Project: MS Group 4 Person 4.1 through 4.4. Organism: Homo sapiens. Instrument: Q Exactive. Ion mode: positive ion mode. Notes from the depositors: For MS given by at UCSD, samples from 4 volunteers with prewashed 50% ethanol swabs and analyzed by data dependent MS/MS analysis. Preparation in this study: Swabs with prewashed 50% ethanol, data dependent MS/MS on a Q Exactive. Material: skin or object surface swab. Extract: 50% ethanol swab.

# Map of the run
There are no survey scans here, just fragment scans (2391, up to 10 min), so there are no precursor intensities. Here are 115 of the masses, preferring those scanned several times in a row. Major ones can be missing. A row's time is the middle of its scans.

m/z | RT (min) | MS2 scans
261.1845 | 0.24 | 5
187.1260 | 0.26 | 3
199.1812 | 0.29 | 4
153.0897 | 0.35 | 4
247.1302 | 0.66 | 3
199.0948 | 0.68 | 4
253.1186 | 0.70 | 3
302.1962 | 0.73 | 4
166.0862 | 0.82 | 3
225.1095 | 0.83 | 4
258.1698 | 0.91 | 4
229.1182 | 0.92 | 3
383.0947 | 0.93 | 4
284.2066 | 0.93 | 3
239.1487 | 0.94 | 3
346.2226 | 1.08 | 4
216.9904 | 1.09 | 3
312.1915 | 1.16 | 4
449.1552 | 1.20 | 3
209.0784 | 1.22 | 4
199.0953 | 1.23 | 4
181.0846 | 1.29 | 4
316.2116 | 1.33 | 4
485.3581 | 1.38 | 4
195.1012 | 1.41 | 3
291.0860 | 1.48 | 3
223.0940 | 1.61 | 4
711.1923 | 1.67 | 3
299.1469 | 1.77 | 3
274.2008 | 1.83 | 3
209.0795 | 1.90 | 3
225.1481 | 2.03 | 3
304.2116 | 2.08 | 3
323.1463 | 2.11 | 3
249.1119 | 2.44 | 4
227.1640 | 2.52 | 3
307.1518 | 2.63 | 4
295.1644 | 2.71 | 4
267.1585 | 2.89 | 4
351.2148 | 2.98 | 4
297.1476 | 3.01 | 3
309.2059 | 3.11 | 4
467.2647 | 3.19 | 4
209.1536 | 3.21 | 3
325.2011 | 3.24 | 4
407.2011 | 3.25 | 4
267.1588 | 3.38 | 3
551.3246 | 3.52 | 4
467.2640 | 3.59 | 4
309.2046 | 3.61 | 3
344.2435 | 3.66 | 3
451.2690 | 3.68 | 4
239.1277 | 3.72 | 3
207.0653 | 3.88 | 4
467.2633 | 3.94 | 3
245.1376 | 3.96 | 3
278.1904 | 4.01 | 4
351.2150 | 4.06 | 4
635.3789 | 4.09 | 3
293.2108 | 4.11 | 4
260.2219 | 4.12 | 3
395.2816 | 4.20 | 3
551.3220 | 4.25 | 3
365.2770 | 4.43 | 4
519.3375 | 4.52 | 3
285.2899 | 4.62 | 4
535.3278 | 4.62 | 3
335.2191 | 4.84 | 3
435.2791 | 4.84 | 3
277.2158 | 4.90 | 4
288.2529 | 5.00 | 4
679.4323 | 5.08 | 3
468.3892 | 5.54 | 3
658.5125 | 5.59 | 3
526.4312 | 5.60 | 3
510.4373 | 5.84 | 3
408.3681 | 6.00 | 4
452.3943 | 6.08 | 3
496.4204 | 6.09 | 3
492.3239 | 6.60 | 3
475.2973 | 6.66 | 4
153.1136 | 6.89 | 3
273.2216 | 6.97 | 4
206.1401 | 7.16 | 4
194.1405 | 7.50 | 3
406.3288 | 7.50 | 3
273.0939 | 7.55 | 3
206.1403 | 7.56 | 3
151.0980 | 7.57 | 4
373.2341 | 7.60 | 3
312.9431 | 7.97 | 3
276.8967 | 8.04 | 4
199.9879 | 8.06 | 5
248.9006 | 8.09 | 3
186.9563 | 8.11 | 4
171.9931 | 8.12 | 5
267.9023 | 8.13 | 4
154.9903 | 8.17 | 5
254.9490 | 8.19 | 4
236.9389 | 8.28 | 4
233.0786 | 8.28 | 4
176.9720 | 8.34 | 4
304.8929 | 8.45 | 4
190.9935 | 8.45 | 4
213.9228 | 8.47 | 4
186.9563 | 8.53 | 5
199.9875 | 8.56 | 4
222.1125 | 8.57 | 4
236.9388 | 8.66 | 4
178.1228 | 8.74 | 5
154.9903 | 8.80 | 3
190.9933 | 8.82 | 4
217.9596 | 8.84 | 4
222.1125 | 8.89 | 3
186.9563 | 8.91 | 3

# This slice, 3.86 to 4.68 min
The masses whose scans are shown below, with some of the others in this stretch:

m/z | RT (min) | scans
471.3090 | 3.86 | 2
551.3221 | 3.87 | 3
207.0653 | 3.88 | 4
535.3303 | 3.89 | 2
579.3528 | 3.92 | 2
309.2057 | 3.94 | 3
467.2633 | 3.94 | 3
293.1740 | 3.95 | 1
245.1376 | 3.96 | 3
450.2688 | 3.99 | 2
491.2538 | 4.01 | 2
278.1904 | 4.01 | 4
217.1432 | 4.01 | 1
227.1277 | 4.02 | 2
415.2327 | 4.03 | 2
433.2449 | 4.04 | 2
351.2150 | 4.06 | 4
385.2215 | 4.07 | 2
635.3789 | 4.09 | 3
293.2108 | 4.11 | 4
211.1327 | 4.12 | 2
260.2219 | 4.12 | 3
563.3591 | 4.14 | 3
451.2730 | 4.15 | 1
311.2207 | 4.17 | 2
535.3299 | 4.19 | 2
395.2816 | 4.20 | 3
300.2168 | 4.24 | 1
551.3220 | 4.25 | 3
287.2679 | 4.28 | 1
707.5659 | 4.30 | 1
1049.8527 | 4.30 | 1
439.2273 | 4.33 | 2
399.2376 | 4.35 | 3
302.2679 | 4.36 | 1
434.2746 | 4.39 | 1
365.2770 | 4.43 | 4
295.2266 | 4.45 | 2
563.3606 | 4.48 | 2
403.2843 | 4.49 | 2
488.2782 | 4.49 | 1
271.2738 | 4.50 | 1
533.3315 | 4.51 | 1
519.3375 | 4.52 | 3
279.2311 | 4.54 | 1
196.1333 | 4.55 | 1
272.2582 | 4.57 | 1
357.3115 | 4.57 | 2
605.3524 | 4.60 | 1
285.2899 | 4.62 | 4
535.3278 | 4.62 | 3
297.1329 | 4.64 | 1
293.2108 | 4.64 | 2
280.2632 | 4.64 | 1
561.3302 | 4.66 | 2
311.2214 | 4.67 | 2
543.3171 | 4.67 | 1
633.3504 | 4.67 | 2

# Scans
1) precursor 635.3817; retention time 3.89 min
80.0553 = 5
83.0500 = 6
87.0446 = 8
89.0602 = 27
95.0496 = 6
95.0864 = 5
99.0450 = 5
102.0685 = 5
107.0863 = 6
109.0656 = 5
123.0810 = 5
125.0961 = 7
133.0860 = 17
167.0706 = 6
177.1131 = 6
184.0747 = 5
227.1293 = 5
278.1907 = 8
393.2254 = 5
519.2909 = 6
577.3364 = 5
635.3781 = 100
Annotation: Ion formula probably C35H55O10+. This scan alone may not settle the call. Estimated probability 0.71.
Peak formulas, by exact mass: 83.0500: C5H7O+ | 87.0446: C4H7O2+ | 95.0496: C6H7O+ | 95.0864: C7H11+ | 99.0450: C5H7O2+ | 107.0863: C8H11+ | 109.0656: C7H9O+ | 123.0810: C8H11O+ | 125.0961: C8H13O+ | 167.0706: C9H11O3+ | 577.3364: C32H49O9+ (loss of C3H6O) | 635.3781: precursor

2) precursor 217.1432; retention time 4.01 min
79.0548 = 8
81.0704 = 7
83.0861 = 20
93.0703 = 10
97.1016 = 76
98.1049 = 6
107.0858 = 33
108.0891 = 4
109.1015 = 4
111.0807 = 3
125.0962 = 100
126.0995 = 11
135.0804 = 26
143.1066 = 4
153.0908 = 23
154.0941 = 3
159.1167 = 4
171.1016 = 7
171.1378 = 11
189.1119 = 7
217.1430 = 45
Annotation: Ion formula C11H21O4+; adduct and structure open. Estimated probability 1.00.
Peak formulas, by exact mass: 79.0548: C6H7+ | 81.0704: C6H9+ (loss of C5H12O4) | 83.0861: C6H11+ (loss of C5H10O4) | 93.0703: C7H9+ | 97.1016: C7H13+ (loss of C4H8O4) | 107.0858: C8H11+ | 109.1015: C8H13+ (loss of C3H8O4) | 125.0962: C8H13O+ (loss of C3H8O3) | 135.0804: C9H11O+ | 143.1066: C8H15O2+ (loss of C3H6O2) | 153.0908: C9H13O2+ | 171.1016: C9H15O3+ (loss of C2H6O) | 171.1378: C10H19O2+ (loss of CH2O2) | 189.1119: C9H17O4+ (loss of C2H4) | 217.1430: precursor

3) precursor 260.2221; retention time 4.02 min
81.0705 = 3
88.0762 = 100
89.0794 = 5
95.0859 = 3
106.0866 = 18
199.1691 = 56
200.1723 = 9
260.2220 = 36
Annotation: [M+H]+ of C14H29NO3, probably N,N-bis(2-hydroxyethyl)decanamide, CCCCCCCCCC(=O)N(CCO)CCO. Estimated probability 0.75. Class: Fatty Acyls.
Candidates for C14H29NO3 [M+H]+, with the chance of each: N,N-bis(2-hydroxyethyl)decanamide, CCCCCCCCCC(=O)N(CCO)CCO, p=0.75 | none of these, p=0.25
Peak formulas, by exact mass: 88.0762: C4H10NO+ (loss of C10H20O2) | 106.0866: C4H12NO2+ from *N(CCO)CCO | 199.1691: C12H23O2+ (loss of C2H7NO) | 260.2220: precursor

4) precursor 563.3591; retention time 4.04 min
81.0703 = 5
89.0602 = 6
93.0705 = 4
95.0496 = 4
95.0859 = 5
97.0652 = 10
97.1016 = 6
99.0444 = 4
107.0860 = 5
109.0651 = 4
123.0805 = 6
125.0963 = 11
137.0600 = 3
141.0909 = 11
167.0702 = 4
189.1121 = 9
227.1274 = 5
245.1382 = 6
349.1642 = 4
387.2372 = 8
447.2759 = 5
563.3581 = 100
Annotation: Formula candidates: C32H51O8+ 0.54. Under C32H51O8+: fragments: 447.2759 C26H39O6+, 387.2372 C20H35O7+, 349.1642 C19H25O6+, 245.1382 C12H21O5+, 227.1274 C12H19O4+, 189.1121 C9H17O4+, 167.0702 C9H11O3+, 141.0909 C8H13O2+, 137.0600 C8H9O2+, 125.0963 C8H13O+, 123.0805 C8H11O+, 109.0651 C7H9O+, 107.0860 C8H11+, 99.0444 C5H7O2+, 97.1016 C7H13+, 97.0652 C6H9O+, 95.0859 C7H11+, 95.0496 C6H7O+, 93.0705 C7H9+, 81.0703 C6H9+. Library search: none.

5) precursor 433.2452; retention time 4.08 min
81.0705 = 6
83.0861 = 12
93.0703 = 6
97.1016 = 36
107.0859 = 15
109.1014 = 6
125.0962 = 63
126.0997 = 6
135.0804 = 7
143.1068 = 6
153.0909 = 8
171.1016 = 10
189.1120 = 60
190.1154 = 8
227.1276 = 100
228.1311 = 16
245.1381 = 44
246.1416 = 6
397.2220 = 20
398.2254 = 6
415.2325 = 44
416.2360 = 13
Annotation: Reads as magnesium adduct ion (MgC18H39N3O5S+). Estimated probability 0.54.

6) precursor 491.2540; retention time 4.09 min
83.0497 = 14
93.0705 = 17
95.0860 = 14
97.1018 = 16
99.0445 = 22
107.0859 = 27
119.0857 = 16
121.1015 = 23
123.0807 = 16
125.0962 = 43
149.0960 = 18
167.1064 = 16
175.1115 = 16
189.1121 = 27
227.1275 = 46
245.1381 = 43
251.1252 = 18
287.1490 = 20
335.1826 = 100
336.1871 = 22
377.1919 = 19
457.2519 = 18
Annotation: Low-mass fragments fit 149.0960 C10H13O+, 125.0962 C8H13O+, 123.0807 C8H11O+, 121.1015 C9H13+, 119.0857 C9H11+, 107.0859 C8H11+, 99.0445 C5H7O2+, 97.1018 C7H13+, 95.0860 C7H11+, 93.0705 C7H9+, 83.0497 C5H7O+. No formula scored well. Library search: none.

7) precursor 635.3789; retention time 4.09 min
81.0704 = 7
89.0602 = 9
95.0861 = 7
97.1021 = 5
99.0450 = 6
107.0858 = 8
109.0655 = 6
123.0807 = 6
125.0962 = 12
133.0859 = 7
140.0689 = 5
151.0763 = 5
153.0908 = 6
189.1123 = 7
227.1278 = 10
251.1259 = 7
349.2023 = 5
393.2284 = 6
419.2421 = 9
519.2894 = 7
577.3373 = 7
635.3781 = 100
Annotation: Ion formula probably C35H55O10+. This scan alone may not settle the call. Estimated probability 0.74.
Peak formulas, by exact mass: 81.0704: C6H9+ | 95.0861: C7H11+ | 97.1021: C7H13+ | 99.0450: C5H7O2+ | 107.0858: C8H11+ | 109.0655: C7H9O+ | 123.0807: C8H11O+ | 125.0962: C8H13O+ | 151.0763: C9H11O2+ | 153.0908: C9H13O2+ | 189.1123: C9H17O4+ | 227.1278: C12H19O4+ | 349.2023: C20H29O5+ | 393.2284: C22H33O6+ | 419.2421: C24H35O6+ | 577.3373: C32H49O9+ (loss of C3H6O) | 635.3781: precursor

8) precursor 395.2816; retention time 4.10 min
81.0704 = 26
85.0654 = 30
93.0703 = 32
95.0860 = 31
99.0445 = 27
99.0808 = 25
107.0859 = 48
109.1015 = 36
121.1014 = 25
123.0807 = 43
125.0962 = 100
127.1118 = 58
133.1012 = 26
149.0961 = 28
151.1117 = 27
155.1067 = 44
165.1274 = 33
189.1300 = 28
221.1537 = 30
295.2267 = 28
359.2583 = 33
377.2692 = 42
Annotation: Low-mass fragments fit 165.1274 C11H17O+, 155.1067 C9H15O2+, 151.1117 C10H15O+, 149.0961 C10H13O+, 133.1012 C10H13+, 127.1118 C8H15O+, 125.0962 C8H13O+, 123.0807 C8H11O+, 121.1014 C9H13+, 109.1015 C8H13+, 107.0859 C8H11+, 99.0808 C6H11O+, 99.0445 C5H7O2+, 95.0860 C7H11+, 93.0703 C7H9+, 85.0654 C5H9O+, 81.0704 C6H9+. Formula candidates: C22H40N2O2P+ 0.13; C20H43O5S+ 0.09. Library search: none.

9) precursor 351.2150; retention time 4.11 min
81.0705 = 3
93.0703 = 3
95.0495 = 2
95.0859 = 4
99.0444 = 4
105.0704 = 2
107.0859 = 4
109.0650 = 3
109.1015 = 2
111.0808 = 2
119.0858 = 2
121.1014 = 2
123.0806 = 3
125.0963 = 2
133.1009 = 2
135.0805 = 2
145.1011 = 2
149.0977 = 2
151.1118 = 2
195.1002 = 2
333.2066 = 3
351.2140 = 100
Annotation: Ion formula probably C18H32NaO5+. This ion alone may not settle the call. Estimated probability 0.85.
Peak formulas, by exact mass: 81.0705: C6H9+ | 93.0703: C7H9+ | 95.0495: C6H7O+ | 95.0859: C7H11+ | 99.0444: C5H7O2+ | 105.0704: C8H9+ | 107.0859: C8H11+ | 109.0650: C7H9O+ | 109.1015: C8H13+ | 111.0808: C7H11O+ | 119.0858: C9H11+ | 121.1014: C9H13+ | 123.0806: C8H11O+ | 125.0963: C8H13O+ | 133.1009: C10H13+ | 135.0805: C9H11O+ | 145.1011: C11H13+ | 151.1118: C10H15O+ | 195.1002: C9H16NaO3+ (loss of C9H16O2) | 351.2140: precursor

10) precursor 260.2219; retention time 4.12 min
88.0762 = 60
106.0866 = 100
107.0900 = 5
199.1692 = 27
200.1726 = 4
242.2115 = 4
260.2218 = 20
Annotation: [M+H]+ of C14H29NO3, probably N,N-bis(2-hydroxyethyl)decanamide, CCCCCCCCCC(=O)N(CCO)CCO. Estimated probability 0.77. Class: Fatty Acyls.
Candidates for C14H29NO3 [M+H]+, with the chance of each: N,N-bis(2-hydroxyethyl)decanamide, CCCCCCCCCC(=O)N(CCO)CCO, p=0.77 | none of these, p=0.23
Peak formulas, by exact mass: 88.0762: C4H10NO+ (loss of C10H20O2) | 106.0866: C4H12NO2+ from *N(CCO)CCO | 199.1692: C12H23O2+ (loss of C2H7NO) | 260.2218: precursor

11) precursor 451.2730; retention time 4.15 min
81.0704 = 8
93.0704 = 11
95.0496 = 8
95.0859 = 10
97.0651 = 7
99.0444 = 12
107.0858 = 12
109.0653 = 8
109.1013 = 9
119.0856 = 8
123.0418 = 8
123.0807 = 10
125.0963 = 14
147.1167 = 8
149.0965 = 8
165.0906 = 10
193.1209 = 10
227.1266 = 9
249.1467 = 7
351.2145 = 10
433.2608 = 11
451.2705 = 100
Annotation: Ion formula probably C21H40NO9+.

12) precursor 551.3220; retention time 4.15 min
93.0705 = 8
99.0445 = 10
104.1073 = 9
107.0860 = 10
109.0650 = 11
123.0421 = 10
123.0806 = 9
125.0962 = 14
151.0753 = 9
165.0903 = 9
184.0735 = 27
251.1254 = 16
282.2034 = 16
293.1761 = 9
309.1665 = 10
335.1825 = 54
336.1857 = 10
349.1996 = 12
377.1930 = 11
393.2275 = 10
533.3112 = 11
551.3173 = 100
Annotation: Precursor loses H2O to 533.3112. Low-mass fragments fit 125.0962 C8H13O+, 123.0806 C8H11O+, 109.0650 C7H9O+, 107.0860 C8H11+, 104.1073 C5H14NO+, 99.0445 C5H7O2+, 93.0705 C7H9+. Possible markers: 104.1073 (choline). No formula scored well. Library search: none.

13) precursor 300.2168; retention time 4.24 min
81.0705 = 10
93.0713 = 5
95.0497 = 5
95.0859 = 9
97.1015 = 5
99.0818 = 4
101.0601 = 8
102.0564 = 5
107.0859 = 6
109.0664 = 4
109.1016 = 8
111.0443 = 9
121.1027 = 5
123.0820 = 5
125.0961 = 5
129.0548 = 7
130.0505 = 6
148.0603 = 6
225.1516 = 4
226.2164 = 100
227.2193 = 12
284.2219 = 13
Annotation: Ion formula C16H30NO4+; adduct and structure open. Estimated probability 0.99.
Peak formulas, by exact mass: 81.0705: C6H9+ | 95.0497: C6H7O+ | 95.0859: C7H11+ | 97.1015: C7H13+ | 101.0601: C5H9O2+ (loss of C11H21NO2) | 107.0859: C8H11+ (loss of C8H19NO4) | 109.1016: C8H13+ (loss of C8H17NO4) | 111.0443: C6H7O2+ (loss of C10H23NO2) | 125.0961: C8H13O+ (loss of C8H17NO3) | 129.0548: C6H9O3+ (loss of C10H21NO) | 226.2164: C14H28NO+ (loss of C2H2O3)

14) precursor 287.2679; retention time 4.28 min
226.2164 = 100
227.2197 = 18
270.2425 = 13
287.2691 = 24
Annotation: Likely formula C16H34N2O2 ([M+H]+, ion C16H35N2O2+). Estimated probability 0.99.
Candidates for C16H34N2O2 [M+H]+, with the chance of each: N-[2-(2-hydroxyethylamino)ethyl]dodecanamide, CCCCCCCCCCCC(=O)NCCNCCO, p=0.47 | N-(2-aminoethyl)-N-(2-hydroxyethyl)dodecanamide, CCCCCCCCCCCC(=O)N(CCN)CCO, p=0.05 | none of these, p=0.48
Peak formulas, by exact mass: 226.2164: C14H28NO+ (loss of C2H7NO) | 270.2425: C16H32NO2+ (loss of NH3) | 287.2691: precursor

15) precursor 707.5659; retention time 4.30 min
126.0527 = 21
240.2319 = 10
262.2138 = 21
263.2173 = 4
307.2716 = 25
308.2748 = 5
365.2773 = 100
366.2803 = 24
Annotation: Ion formula C38H76N4NaO6+; adduct and structure open. Estimated probability 0.98. Class: Carboxylic acids and derivatives.
Peak formulas, by exact mass: 126.0527: C4H9NNaO2+ | 240.2319: C15H30NO+

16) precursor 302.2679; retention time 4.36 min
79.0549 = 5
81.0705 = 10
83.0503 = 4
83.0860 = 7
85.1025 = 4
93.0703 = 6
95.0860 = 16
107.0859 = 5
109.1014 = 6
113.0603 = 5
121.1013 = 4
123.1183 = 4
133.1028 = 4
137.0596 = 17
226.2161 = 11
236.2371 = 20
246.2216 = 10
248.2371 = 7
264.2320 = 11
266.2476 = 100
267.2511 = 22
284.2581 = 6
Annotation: Likely formula C17H35NO3 ([M+H]+, ion C17H36NO3+). Estimated probability 0.97.
Peak formulas, by exact mass: 79.0549: C6H7+ | 81.0705: C6H9+ | 83.0860: C6H11+ | 93.0703: C7H9+ | 95.0860: C7H11+ | 107.0859: C8H11+ | 109.1014: C8H13+ | 113.0603: C6H9O2+ | 121.1013: C9H13+ | 226.2161: C14H28NO+ (loss of C3H8O2) | 236.2371: C16H30N+ | 248.2371: C17H30N+ (loss of 3 H2O) | 266.2476: C17H32NO+ (loss of 2 H2O) | 284.2581: C17H34NO2+ (loss of H2O)

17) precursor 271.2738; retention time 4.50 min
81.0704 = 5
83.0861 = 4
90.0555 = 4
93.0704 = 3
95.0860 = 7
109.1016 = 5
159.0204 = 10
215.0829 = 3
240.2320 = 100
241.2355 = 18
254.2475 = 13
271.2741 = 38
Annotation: Likely formula C16H34N2O ([M+H]+, ion C16H35N2O+). Estimated probability 0.98.
Candidates for C16H34N2O [M+H]+, with the chance of each: N-[3-(methylamino)propyl]dodecanamide, CCCCCCCCCCCC(=O)NCCCNC, p=0.25 | none of these, p=0.75
Peak formulas, by exact mass: 81.0704: C6H9+ | 95.0860: C7H11+ | 109.1016: C8H13+ | 240.2320: C15H30NO+ (loss of CH5N) | 254.2475: C16H32NO+ (loss of NH3) | 271.2741: precursor

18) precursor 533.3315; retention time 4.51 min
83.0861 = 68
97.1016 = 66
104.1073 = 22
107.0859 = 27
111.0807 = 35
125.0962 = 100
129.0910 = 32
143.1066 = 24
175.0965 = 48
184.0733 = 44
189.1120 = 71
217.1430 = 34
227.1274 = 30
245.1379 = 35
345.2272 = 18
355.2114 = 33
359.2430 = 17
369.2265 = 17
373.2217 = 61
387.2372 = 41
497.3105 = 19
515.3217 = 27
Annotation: Formula C27H48O10 ([M+H]+), rings plus double bonds: 4. No structure assigned.
Peak formulas, by exact mass: 83.0861: C6H11+ | 97.1016: C7H13+ | 107.0859: C8H11+ | 111.0807: C7H11O+ | 125.0962: C8H13O+ | 129.0910: C7H13O2+ | 143.1066: C8H15O2+ | 175.0965: C8H15O4+ | 189.1120: C9H17O4+ | 217.1430: C11H21O4+ | 227.1274: C12H19O4+ | 245.1379: C12H21O5+ | 345.2272: C18H33O6+ (loss of C9H16O4) | 355.2114: C19H31O6+ (loss of C8H18O4) | 359.2430: C19H35O6+ (loss of C8H14O4) | 369.2265: C20H33O6+ (loss of C7H16O4) | 373.2217: C19H33O7+ (loss of C8H16O3) | 387.2372: C20H35O7+ (loss of C7H14O3) | 497.3105: C27H45O8+ (loss of 2 H2O) | 515.3217: C27H47O9+ (loss of H2O)

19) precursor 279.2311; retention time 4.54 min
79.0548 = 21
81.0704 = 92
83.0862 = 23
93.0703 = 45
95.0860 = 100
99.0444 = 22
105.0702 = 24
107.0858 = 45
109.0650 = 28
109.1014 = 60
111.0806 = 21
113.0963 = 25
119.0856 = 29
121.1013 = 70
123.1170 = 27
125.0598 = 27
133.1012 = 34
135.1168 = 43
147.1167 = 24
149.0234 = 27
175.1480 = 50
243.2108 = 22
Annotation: Tentative: FA 18:3 (C18H30O2, [M+H]+).
Peak formulas, by exact mass: 79.0548: C6H7+ | 81.0704: C6H9+ (loss of C12H22O2) | 83.0862: C6H11+ (loss of C12H20O2) | 93.0703: C7H9+ (loss of C11H22O2) | 95.0860: C7H11+ (loss of C11H20O2) | 105.0702: C8H9+ (loss of C10H22O2) | 107.0858: C8H11+ (loss of C10H20O2) | 109.0650: C7H9O+ (loss of C11H22O) | 109.1014: C8H13+ (loss of C10H18O2) | 111.0806: C7H11O+ (loss of C11H20O) | 119.0856: C9H11+ (loss of C9H20O2) | 121.1013: C9H13+ (loss of C9H18O2) | 123.1170: C9H15+ (loss of C9H16O2) | 133.1012: C10H13+ (loss of C8H18O2) | 135.1168: C10H15+ (loss of C8H16O2) | 147.1167: C11H15+ (loss of C7H16O2) | 243.2108: C18H27+ (loss of 2 H2O)

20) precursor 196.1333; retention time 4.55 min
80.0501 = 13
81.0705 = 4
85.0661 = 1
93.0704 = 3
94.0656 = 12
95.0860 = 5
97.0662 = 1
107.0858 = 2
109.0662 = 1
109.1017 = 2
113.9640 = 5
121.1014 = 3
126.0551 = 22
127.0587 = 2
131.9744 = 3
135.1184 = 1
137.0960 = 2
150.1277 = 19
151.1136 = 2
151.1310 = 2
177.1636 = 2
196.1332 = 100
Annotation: Ion formula C11H18NO2+; adduct and structure open. Estimated probability 0.99.
Peak formulas, by exact mass: 80.0501: C5H6N+ (loss of C6H12O2) | 81.0705: C6H9+ (loss of C5H9NO2) | 93.0704: C7H9+ (loss of C4H9NO2) | 94.0656: C6H8N+ (loss of C5H10O2) | 95.0860: C7H11+ (loss of C4H7NO2) | 107.0858: C8H11+ (loss of C3H7NO2) | 109.1017: C8H13+ (loss of C3H5NO2) | 121.1014: C9H13+ (loss of C2H5NO2) | 126.0551: C6H8NO2+ (loss of C5H10) | 137.0960: C9H13O+ (loss of C2H5NO) | 150.1277: C10H16N+ (loss of CH2O2) | 196.1332: precursor

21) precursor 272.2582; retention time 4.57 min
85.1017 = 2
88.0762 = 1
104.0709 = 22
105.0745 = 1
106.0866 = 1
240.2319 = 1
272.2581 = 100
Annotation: Ion formula C16H34NO2+; adduct and structure open. Estimated probability 1.00. Class: Carboxylic acids and derivatives.
Peak formulas, by exact mass: 85.1017: C6H13+ (loss of C10H21NO2) | 104.0709: C4H10NO2+ (loss of C12H24) | 106.0866: C4H12NO2+ (loss of C12H22) | 240.2319: C15H30NO+ (loss of CH4O) | 272.2581: precursor

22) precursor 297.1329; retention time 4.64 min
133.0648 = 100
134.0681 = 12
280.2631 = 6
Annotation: Likely formula C15H20O6 ([M+H]+, ion C15H21O6+). Estimated probability 0.92.
Peak formulas, by exact mass: 133.0648: C9H9O+ (loss of C6H12O5)

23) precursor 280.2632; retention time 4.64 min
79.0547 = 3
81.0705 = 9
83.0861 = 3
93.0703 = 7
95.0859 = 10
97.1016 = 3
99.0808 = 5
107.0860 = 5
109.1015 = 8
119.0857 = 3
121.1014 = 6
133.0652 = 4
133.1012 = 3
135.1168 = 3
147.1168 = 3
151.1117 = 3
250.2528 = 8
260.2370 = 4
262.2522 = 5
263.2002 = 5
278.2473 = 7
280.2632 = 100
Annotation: Ion formula C18H34NO+; adduct and structure open. Estimated probability 0.92.
Peak formulas, by exact mass: 79.0547: C6H7+ | 81.0705: C6H9+ (loss of C12H25NO) | 83.0861: C6H11+ (loss of C12H23NO) | 93.0703: C7H9+ (loss of C11H25NO) | 95.0859: C7H11+ (loss of C11H23NO) | 97.1016: C7H13+ (loss of C11H21NO) | 99.0808: C6H11O+ (loss of C12H23N) | 107.0860: C8H11+ (loss of C10H23NO) | 109.1015: C8H13+ (loss of C10H21NO) | 119.0857: C9H11+ | 121.1014: C9H13+ (loss of C9H21NO) | 133.1012: C10H13+ | 135.1168: C10H15+ (loss of C8H19NO) | 147.1168: C11H15+ | 151.1117: C10H15O+ (loss of C8H19N) | 250.2528: C17H32N+ (loss of CH2O) | 262.2522: C18H32N+ (loss of H2O) | 280.2632: precursor

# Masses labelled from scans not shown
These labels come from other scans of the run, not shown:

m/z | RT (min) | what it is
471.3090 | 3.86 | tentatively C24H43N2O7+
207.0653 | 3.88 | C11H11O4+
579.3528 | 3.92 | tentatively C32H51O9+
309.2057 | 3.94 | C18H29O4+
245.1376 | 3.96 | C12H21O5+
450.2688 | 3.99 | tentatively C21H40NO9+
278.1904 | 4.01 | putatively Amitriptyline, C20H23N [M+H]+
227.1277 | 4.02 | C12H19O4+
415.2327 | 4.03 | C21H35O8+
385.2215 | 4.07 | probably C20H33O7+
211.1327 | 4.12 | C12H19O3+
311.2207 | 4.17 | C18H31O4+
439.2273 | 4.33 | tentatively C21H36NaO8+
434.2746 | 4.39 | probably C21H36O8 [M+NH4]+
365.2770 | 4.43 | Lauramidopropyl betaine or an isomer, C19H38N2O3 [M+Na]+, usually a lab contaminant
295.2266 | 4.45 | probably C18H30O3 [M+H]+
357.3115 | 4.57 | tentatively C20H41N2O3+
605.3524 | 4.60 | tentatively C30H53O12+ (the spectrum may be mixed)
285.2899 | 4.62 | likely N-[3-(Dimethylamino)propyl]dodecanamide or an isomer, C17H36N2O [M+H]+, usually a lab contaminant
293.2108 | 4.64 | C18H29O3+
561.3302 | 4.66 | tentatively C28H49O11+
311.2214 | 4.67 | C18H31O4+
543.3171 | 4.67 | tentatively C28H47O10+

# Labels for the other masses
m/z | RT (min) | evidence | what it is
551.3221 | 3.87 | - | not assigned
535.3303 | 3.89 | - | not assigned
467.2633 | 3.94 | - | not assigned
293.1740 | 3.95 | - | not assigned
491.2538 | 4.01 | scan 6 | not assigned
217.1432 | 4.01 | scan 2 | C11H21O4+
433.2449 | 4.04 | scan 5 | probably a magnesium adduct ion
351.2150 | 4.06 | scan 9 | tentatively C18H32NaO5+
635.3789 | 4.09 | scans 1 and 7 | tentatively C35H55O10+
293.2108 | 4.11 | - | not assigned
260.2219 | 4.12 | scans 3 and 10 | likely N,N-bis(2-hydroxyethyl)decanamide, C14H29NO3 [M+H]+, usually a lab contaminant
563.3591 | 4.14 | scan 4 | not assigned
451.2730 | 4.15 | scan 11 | perhaps an isotope peak of C21H40NO9+
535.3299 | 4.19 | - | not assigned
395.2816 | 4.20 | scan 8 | not assigned
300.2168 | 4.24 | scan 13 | C16H30NO4+
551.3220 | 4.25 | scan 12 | not assigned
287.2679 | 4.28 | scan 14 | probably C16H34N2O2 [M+H]+
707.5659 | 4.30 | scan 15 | C38H76N4NaO6+
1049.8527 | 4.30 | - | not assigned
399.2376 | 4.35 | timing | probably [M+H-H2O]+ of the molecule that gives 434.2746 (C21H36O8)
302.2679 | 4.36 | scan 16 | probably C17H35NO3 [M+H]+
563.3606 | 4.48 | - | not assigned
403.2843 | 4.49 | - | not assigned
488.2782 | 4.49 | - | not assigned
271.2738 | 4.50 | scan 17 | probably C16H34N2O [M+H]+
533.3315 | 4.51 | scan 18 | probably C27H48O10 [M+H]+
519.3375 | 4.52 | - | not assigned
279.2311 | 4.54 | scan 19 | tentatively FA 18:3 or an isomer, C18H30O2 [M+H]+
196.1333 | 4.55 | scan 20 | C11H18NO2+
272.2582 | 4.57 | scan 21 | C16H34NO2+
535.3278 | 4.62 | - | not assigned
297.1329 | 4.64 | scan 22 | probably C15H20O6 [M+H]+
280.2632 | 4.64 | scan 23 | C18H34NO+
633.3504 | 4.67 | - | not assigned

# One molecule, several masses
- At 4.39 min, 2 masses probably come from one molecule, C21H36O8: 434.2746 [M+NH4]+ and 399.2376 [M+H-H2O]+.